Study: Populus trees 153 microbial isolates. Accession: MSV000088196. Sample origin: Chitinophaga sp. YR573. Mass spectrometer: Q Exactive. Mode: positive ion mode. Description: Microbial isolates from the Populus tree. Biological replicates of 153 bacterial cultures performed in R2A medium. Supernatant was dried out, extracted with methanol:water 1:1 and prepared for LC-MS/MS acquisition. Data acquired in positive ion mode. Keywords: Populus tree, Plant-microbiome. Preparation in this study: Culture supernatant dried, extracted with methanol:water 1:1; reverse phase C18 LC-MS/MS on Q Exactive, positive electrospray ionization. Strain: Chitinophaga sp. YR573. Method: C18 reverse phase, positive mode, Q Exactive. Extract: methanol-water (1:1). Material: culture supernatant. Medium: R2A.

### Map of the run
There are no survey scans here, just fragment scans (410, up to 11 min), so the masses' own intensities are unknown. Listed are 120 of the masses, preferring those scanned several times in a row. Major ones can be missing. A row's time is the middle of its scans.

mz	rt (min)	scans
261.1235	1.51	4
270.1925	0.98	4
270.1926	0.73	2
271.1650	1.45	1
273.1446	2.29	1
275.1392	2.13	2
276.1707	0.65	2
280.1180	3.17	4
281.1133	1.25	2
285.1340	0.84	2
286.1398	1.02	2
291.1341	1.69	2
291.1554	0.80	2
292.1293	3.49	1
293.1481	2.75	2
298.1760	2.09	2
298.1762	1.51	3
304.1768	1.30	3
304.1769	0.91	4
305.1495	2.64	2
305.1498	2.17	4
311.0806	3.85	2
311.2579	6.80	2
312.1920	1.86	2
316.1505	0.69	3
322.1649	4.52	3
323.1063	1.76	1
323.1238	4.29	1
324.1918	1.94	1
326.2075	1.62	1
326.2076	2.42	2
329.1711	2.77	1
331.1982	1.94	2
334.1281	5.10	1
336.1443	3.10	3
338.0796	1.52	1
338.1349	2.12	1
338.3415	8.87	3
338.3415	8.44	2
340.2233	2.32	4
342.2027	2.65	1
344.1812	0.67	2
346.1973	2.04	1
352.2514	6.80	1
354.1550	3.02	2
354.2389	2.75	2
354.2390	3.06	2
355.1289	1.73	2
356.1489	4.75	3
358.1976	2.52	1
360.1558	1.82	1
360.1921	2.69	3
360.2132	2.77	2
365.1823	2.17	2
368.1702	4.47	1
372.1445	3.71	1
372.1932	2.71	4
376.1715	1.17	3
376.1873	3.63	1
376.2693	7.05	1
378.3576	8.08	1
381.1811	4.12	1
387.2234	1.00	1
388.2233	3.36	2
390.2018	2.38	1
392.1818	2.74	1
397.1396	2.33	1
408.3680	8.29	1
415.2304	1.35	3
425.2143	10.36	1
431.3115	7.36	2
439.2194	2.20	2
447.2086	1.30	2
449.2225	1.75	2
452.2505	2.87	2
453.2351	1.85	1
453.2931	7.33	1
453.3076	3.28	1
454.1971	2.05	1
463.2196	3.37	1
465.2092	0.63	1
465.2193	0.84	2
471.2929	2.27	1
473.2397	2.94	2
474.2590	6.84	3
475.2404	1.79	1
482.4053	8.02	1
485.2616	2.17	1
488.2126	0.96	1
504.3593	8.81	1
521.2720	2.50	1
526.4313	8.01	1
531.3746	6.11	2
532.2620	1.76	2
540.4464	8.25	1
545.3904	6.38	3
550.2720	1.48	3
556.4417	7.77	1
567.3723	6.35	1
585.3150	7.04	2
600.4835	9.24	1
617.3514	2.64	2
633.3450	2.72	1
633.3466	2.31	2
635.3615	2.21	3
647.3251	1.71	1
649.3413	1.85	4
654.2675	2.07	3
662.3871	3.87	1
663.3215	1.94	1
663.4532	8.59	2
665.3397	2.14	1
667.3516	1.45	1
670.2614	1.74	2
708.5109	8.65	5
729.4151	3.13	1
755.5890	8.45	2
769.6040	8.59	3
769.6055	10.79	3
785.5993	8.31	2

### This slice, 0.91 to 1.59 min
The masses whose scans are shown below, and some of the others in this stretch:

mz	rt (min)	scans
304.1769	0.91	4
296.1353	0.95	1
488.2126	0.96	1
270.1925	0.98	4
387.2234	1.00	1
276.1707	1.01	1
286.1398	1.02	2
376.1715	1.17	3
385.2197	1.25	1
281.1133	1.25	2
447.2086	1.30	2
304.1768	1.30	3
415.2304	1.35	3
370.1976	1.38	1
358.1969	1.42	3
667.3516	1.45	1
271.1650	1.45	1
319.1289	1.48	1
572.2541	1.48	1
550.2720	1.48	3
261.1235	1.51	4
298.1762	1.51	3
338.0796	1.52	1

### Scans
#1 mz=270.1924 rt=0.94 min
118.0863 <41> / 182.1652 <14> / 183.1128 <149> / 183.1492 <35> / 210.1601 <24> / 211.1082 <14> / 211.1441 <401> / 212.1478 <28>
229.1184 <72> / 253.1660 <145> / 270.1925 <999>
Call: C12H24N5O2+; most likely C12H23N5O2 as [M+H]+. No structure assigned. (p = 0.95). Class: Carboxylic acids and derivatives.
Peaks: 118.0863: C5H12NO2+ loss of C7H12N4; 183.1128: C9H15N2O2+ loss of C3H9N3; 183.1492: C10H19N2O+ loss of C2H5N3O; 210.1601: C11H20N3O+ loss of CH4N2O; 211.1441: C11H19N2O2+ loss of CH5N3; 253.1660: C12H21N4O2+ loss of NH3; 270.1925: precursor
Ranked candidates for C12H23N5O2 [M+H]+: cyclo(L-Leu-Arg), CC(C)CC1NC(=O)C(CCCNC(=N)N)NC1=O: 0.50; CCC(C)C1NC(=O)C(CCCNC(=N)N)NC1=O (in silico): 0.06; other: 0.44

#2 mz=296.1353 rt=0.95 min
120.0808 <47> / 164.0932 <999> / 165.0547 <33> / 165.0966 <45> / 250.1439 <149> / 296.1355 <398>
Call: [M+H]+ of C12H17N5O4; a weak lead is n6-ethyladenosine, CCNc1ncnc2c1ncn2C1OC(CO)C(O)C1O or something close to it. (p = 0.59).
Peaks: 120.0808: C8H10N+ loss of C4H8N4O4; 164.0932: C7H10N5+ loss of C5H8O4; 296.1355: precursor

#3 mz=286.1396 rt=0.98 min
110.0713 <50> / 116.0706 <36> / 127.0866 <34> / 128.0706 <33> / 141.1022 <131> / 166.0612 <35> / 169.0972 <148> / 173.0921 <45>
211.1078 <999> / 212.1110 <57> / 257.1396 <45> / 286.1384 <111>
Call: C12H20N3O5+; most likely C12H19N3O5 as [M+H]+. No structure assigned. (p = 0.75).
Peaks: 110.0713: C5H8N3+ loss of C7H12O5; 141.1022: C7H13N2O+ loss of C5H7NO4; 169.0972: C8H13N2O2+ loss of C4H7NO3; 173.0921: C7H13N2O3+ loss of C5H7NO2; 211.1078: C10H15N2O3+ loss of C2H5NO2; 286.1384: precursor

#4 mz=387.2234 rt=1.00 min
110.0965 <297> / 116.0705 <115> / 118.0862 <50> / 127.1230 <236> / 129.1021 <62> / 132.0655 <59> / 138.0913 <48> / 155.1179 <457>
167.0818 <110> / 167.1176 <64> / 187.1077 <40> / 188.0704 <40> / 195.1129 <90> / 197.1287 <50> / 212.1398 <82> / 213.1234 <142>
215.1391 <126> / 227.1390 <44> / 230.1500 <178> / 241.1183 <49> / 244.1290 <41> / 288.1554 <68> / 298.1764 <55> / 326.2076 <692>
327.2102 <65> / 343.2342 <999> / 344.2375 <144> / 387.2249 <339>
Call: C17H31N4O6+; most likely C17H30N4O6 as [M+H]+. No structure assigned. This scan alone may not settle the call. (p = 0.86).
Peaks: 110.0965: C7H12N+; 116.0705: C5H10NO2+; 118.0862: C5H12NO2+; 127.1230: C7H15N2+; 129.1021: C6H13N2O+; 132.0655: C5H10NO3+; 138.0913: C8H12NO+; 155.1179: C8H15N2O+; 167.0818: C8H11N2O2+; 167.1176: C9H15N2O+; 195.1129: C10H15N2O2+ loss of C7H16N2O4; 197.1287: C10H17N2O2+ loss of C7H14N2O4; 212.1398: C10H18N3O2+ loss of C7H13NO4; 213.1234: C10H17N2O3+ loss of C7H14N2O3; 215.1391: C10H19N2O3+ loss of C7H12N2O3; 227.1390: C11H19N2O3+ loss of C6H12N2O3; 230.1500: C10H20N3O3+ loss of C7H11NO3; 241.1183: C11H17N2O4+ loss of C6H14N2O2; 244.1290: C10H18N3O4+ loss of C7H13NO2; 288.1554: C12H22N3O5+ loss of C5H9NO; 298.1764: C14H24N3O4+ loss of C3H7NO2; 326.2076: C16H28N3O4+ loss of CH3NO2; 343.2342: C16H31N4O4+ loss of CO2; 387.2249: precursor

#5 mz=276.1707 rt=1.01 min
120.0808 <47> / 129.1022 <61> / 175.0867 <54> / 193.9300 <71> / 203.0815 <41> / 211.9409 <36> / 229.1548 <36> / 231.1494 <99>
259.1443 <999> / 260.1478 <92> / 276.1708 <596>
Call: Tentative composition C15H22N3O2+. (p = 0.61).
Peaks: 120.0808: C8H10N+ loss of C7H12N2O2; 129.1022: C6H13N2O+ loss of C9H9NO; 175.0867: C10H11N2O+ loss of C5H11NO; 203.0815: C11H11N2O2+ loss of C4H11N; 231.1494: C14H19N2O+ loss of CH3NO; 259.1443: C15H19N2O2+ loss of NH3; 276.1708: precursor
Ranked candidates for C15H21N3O2 [M+H]+: 3-(4-aminobutyl)-6-benzylpiperazine-2,5-dione, NCCCCC1NC(=O)C(Cc2ccccc2)NC1=O: 0.28; other: 0.72

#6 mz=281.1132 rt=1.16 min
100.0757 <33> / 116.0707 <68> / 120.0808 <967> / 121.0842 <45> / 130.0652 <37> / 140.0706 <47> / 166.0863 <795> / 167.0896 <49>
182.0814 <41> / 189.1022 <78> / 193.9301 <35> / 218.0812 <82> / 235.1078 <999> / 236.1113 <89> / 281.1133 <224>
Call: [M+H]+ of C13H16N2O5; probably Asp-Phe, NC(CC(=O)O)C(=O)NC(Cc1ccccc1)C(=O)O or a near isomer. (p = 0.85).
Peaks: 116.0707: C5H10NO2+ loss of C8H7NO3; 120.0808: C8H10N+ loss of C5H7NO5; 140.0706: C7H10NO2+ loss of C6H7NO3; 166.0863: C9H12NO2+ loss of C4H5NO3; 182.0814: C9H12NO3+ loss of C4H5NO2; 189.1022: C11H13N2O+ loss of C2H4O4; 218.0812: C12H12NO3+ loss of CH5NO2; 235.1078: C12H15N2O3+ loss of CH2O2; 281.1133: precursor

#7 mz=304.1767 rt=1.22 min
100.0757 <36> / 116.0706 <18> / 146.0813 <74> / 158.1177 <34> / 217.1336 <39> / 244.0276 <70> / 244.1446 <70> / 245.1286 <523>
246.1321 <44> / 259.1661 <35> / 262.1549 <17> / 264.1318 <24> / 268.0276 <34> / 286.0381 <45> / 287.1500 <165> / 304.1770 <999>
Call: [M+H]+ of C15H21N5O2; a weak lead is N=C(N)NCCCC1NC(=O)C(Cc2ccccc2)NC1=O or something close to it. (p = 0.64). Class: Carboxylic acids and derivatives.
Peaks: 100.0757: C5H10NO+; 158.1177: C8H16NO2+ loss of C7H6N4; 217.1336: C13H17N2O+ loss of C2H5N3O; 244.1446: C14H18N3O+ loss of CH4N2O; 245.1286: C14H17N2O2+ loss of CH5N3; 287.1500: C15H19N4O2+ loss of NH3; 304.1770: precursor

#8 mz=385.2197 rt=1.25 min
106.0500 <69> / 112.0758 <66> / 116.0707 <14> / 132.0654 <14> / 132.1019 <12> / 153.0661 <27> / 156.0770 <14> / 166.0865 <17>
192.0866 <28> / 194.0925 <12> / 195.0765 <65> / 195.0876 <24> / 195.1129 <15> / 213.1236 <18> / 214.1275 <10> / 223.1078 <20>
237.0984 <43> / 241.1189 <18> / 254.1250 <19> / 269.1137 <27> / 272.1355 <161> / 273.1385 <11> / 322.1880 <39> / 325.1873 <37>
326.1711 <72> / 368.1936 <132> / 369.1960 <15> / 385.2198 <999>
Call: Precursor loses NH3 to 368.1936. Tentative formulas, best first: C16H29N6O5+, score 0.84. Top candidate: [M+H]+ of C16H28N6O5. If C16H29N6O5+: fragments: 368.1936 C16H26N5O5+, 326.1711 C15H24N3O5+, 325.1873 C15H25N4O4+, 322.1880 C15H24N5O3+, 272.1355 C10H18N5O4+, 254.1250 C10H16N5O3+, 241.1189 C11H17N2O4+, 237.0984 C10H13N4O3+, 223.1078 C11H15N2O3+, 213.1236 C10H17N2O3+, 195.1129 C10H15N2O2+, 195.0876 C8H11N4O2+, 195.0765 C9H11N2O3+, 194.0925 C9H12N3O2+, 192.0866 C7H14NO5+, 166.0865 C9H12NO2+, 156.0770 C6H10N3O2+, 153.0661 C7H9N2O2+, 132.1019 C6H14NO2+, 132.0654 C5H10NO3+, 116.0707 C5H10NO2+, 112.0758 C6H10NO+, 106.0500 C3H8NO3+. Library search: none.

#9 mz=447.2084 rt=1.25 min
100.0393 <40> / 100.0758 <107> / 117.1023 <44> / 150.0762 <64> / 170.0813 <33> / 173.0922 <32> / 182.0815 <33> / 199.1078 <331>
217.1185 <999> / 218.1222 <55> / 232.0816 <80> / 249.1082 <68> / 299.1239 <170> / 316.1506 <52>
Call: Tentative composition C18H31N4O9+. (p = 0.72).
Peaks: 100.0758: C5H10NO+; 117.1023: C5H13N2O+; 150.0762: C5H12NO4+; 199.1078: C9H15N2O3+; 217.1185: C9H17N2O4+; 232.0816: C9H14NO6+; 249.1082: C9H17N2O6+ loss of C9H14N2O3; 299.1239: C13H19N2O6+ loss of C5H12N2O3; 316.1506: C13H22N3O6+ loss of C5H9NO3

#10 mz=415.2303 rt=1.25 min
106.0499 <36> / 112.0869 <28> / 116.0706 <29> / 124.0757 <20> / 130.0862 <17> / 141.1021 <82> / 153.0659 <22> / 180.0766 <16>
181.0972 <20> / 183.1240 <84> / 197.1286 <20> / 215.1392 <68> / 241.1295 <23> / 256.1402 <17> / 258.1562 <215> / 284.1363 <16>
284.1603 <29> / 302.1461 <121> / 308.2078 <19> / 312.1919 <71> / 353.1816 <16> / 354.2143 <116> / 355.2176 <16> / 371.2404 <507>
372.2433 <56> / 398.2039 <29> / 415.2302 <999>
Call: Precursor loses CO2 to 371.2404. Tentative formulas, best first: C17H31N6O6+, score 0.60. Top candidate: [M+H]+ of C17H30N6O6. If C17H31N6O6+: peaks explained: 398.2039 C17H28N5O6+, 371.2404 C16H31N6O4+, 354.2143 C16H28N5O4+, 312.1919 C15H26N3O4+, 302.1461 C11H20N5O5+, 284.1603 C13H22N3O4+, 258.1562 C10H20N5O3+, 241.1295 C10H17N4O3+, 215.1392 C10H19N2O3+, 183.1240 C8H15N4O+, 153.0659 C7H9N2O2+, 141.1021 C7H13N2O+, 116.0706 C5H10NO2+, 112.0869 C5H10N3+, 106.0499 C3H8NO3+. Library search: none.

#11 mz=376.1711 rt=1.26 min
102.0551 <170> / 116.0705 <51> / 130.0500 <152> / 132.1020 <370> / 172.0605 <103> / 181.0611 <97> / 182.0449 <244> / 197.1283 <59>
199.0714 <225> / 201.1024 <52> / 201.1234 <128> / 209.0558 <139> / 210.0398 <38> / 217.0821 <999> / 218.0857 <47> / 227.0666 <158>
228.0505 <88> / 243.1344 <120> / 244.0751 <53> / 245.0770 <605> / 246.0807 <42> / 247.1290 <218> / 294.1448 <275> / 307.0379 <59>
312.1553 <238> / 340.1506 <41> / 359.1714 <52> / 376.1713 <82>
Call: C15H26N3O8+; most likely C15H25N3O8 as [M+H]+. No structure assigned. (p = 0.99).
Peaks: 102.0551: C4H8NO2+; 116.0705: C5H10NO2+; 130.0500: C5H8NO3+; 132.1020: C6H14NO2+; 172.0605: C7H10NO4+; 181.0611: C8H9N2O3+ loss of C7H17NO5; 182.0449: C8H8NO4+ loss of C7H18N2O4; 197.1283: C10H17N2O2+ loss of C5H9NO6; 199.0714: C8H11N2O4+ loss of C7H15NO4; 201.1024: C12H13N2O+; 201.1234: C9H17N2O3+ loss of C6H9NO5; 217.0821: C8H13N2O5+ loss of C7H13NO3; 227.0666: C9H11N2O5+ loss of C6H15NO3; 228.0505: C9H10NO6+ loss of C6H16N2O2; 243.1344: C11H19N2O4+ loss of C4H7NO4; 245.0770: C9H13N2O6+ loss of C6H13NO2; 247.1290: C10H19N2O5+ loss of C5H7NO3; 294.1448: C14H20N3O4+; 312.1553: C14H22N3O5+ loss of CH2O2 + H2O; 340.1506: C15H22N3O6+ loss of 2 H2O; 376.1713: precursor

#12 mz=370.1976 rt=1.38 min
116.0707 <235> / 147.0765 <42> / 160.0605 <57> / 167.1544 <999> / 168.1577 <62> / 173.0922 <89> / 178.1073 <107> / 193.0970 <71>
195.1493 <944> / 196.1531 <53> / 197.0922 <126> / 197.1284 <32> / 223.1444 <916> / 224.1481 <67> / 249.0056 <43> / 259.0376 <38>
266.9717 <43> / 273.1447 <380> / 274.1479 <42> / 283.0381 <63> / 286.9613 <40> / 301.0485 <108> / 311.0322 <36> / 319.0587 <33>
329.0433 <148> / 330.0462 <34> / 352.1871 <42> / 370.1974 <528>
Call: C17H28N3O6+; most likely C17H27N3O6 as [M+H]+. No structure assigned. (p = 0.87).
Peaks: 116.0707: C5H10NO2+; 147.0765: C5H11N2O3+; 160.0605: C6H10NO4+; 167.1544: C10H19N2+; 173.0922: C7H13N2O3+ loss of C10H15NO3; 178.1073: C7H16NO4+ loss of C10H12N2O2; 193.0970: C10H13N2O2+ loss of C7H15NO4; 195.1493: C11H19N2O+ loss of C6H9NO5; 197.0922: C9H13N2O3+ loss of C8H15NO3; 223.1444: C12H19N2O2+ loss of C5H9NO4; 273.1447: C12H21N2O5+ loss of C5H7NO; 352.1871: C17H26N3O5+ loss of H2O; 370.1974: precursor

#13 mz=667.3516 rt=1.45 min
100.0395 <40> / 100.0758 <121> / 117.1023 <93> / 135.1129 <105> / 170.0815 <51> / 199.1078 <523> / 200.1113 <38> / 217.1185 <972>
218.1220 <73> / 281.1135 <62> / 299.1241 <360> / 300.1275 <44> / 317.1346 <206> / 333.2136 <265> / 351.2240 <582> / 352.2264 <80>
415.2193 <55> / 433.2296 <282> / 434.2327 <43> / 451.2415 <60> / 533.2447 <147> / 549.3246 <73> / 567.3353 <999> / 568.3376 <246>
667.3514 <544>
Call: Small ions: 170.0815 C8H12NO3+, 135.1129 C5H15N2O2+, 117.1023 C5H13N2O+, 100.0758 C5H10NO+. No confident formula. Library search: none.

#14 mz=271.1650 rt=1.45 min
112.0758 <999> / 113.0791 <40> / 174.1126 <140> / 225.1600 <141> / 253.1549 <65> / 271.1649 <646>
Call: C13H23N2O4+; most likely C13H22N2O4 as [M+H]+. No structure assigned. (p = 0.98). Class: Carboxylic acids and derivatives.
Peaks: 112.0758: C6H10NO+ loss of C7H13NO3; 174.1126: C8H16NO3+ loss of C5H7NO; 225.1600: C12H21N2O2+ loss of CH2O2; 253.1549: C13H21N2O3+ loss of H2O; 271.1649: precursor

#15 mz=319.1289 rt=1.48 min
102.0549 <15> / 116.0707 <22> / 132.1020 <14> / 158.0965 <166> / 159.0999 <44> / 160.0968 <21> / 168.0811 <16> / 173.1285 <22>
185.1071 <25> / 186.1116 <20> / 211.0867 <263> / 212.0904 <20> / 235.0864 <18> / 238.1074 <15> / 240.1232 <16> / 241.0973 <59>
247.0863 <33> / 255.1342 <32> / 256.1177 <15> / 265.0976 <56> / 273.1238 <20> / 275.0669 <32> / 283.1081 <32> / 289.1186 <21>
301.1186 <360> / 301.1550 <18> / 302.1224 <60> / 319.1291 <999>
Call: Tentative composition C16H19N2O5+. (p = 0.65).
Peaks: 102.0549: C4H8NO2+; 116.0707: C5H10NO2+; 158.0965: C11H12N+ loss of C5H7NO5; 160.0968: C7H14NO3+ loss of C9H5NO2; 168.0811: C12H10N+ loss of C4H9NO5; 185.1071: C12H13N2+ loss of C4H6O5; 211.0867: C13H11N2O+ loss of C3H8O4; 235.0864: C15H11N2O+; 238.1074: C12H16NO4+ loss of C4H3NO; 241.0973: C14H13N2O2+ loss of C2H6O3; 247.0863: C16H11N2O+; 265.0976: C16H13N2O2+ loss of 3 H2O; 273.1238: C15H17N2O3+ loss of CH2O2; 275.0669: C13H11N2O5+ loss of C3H8; 283.1081: C16H15N2O3+ loss of 2 H2O; 289.1186: C15H17N2O4+ loss of CH2O; 301.1186: C16H17N2O4+ loss of H2O; 319.1291: precursor

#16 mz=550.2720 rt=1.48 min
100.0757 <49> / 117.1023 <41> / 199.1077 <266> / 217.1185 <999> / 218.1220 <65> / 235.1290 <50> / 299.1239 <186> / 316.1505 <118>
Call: No confident formula. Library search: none.

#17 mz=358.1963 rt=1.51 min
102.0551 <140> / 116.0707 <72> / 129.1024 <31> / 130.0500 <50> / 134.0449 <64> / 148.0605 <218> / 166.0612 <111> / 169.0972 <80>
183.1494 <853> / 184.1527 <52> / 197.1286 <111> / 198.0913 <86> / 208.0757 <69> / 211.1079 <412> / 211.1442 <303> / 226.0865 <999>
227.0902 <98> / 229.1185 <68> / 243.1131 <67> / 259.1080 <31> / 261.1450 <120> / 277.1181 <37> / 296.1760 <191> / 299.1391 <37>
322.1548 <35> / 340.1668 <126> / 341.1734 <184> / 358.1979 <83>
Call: Likely calcium adduct ion: CaC16H34N2O2S+. (p = 0.51)

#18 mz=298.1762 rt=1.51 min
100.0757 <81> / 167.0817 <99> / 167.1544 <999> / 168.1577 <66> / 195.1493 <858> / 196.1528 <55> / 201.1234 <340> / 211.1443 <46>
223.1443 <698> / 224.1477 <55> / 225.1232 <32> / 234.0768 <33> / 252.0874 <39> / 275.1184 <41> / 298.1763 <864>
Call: Tentative composition C14H24N3O4+. (p = 0.52).
Peaks: 100.0757: C5H10NO+ loss of C9H14N2O3; 167.0817: C8H11N2O2+ loss of C6H13NO2; 167.1544: C10H19N2+ loss of C4H5NO4; 195.1493: C11H19N2O+ loss of C3H5NO3; 201.1234: C9H17N2O3+ loss of C5H7NO; 211.1443: C11H19N2O2+ loss of C3H5NO2; 223.1443: C12H19N2O2+ loss of C2H5NO2; 298.1763: precursor

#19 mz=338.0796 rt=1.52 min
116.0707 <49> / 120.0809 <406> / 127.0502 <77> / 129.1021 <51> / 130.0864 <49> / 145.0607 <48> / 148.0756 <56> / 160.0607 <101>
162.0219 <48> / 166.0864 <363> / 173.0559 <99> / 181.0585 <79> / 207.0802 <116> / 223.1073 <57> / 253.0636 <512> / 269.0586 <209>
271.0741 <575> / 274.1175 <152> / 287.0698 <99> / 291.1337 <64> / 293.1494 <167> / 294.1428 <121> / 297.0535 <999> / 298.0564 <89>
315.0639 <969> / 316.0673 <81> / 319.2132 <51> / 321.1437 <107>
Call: Small ions: 173.0559 C6H9N2O4+, 160.0607 C6H10NO4+, 129.1021 C6H13N2O+, 127.0502 C5H7N2O2+, 120.0809 C8H10N+. Commonly read as 120.0809 (phenylalanine immonium), though other structures fit. No confident formula. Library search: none.

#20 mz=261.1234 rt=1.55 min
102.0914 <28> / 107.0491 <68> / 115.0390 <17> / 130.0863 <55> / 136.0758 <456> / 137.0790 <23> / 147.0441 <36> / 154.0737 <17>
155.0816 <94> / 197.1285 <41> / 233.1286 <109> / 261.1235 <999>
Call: [M+H]+ of C14H16N2O3. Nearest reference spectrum cyclo(tyrosyl-prolyl), O=C1C(Cc2ccc(O)cc2)N=C(O)C2CCCN12; the fit is partial, so an isomer is as likely. (Carboxylic acids and derivatives).
Peaks: 107.0491: C7H7O+ loss of C7H10N2O2; 136.0758: C8H10NO+ loss of C6H7NO2; 147.0441: C9H7O2+ loss of C5H10N2O; 155.0816: C7H11N2O2+ loss of C7H6O; 233.1286: C13H17N2O2+ loss of CO; 261.1235: precursor

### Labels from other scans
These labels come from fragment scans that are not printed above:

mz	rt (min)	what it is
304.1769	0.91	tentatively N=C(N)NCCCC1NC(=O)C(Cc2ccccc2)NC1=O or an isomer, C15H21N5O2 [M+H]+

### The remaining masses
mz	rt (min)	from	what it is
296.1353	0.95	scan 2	tentatively n6-ethyladenosine or an isomer, C12H17N5O4 [M+H]+
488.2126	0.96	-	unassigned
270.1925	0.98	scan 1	probably C12H23N5O2 [M+H]+
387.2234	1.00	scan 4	probably C17H30N4O6 [M+H]+
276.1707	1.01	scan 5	tentatively C15H22N3O2+
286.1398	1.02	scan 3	probably C12H19N3O5 [M+H]+
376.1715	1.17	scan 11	probably C15H25N3O8 [M+H]+
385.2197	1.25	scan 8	unassigned
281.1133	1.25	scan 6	likely Asp-Phe or an isomer, C13H16N2O5 [M+H]+
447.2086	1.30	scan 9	tentatively C18H31N4O9+
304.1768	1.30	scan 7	tentatively N=C(N)NCCCC1NC(=O)C(Cc2ccccc2)NC1=O or an isomer, C15H21N5O2 [M+H]+
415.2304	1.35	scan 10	unassigned
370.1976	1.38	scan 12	probably C17H27N3O6 [M+H]+
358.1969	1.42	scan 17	probably a calcium adduct ion
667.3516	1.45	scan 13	unassigned
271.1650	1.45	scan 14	probably C13H22N2O4 [M+H]+
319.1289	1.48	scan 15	tentatively C16H19N2O5+
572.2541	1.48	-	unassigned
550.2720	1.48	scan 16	unassigned
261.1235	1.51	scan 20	tentatively cyclo(tyrosyl-prolyl) or an isomer, C14H16N2O3 [M+H]+
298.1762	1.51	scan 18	tentatively C14H24N3O4+
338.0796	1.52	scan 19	unassigned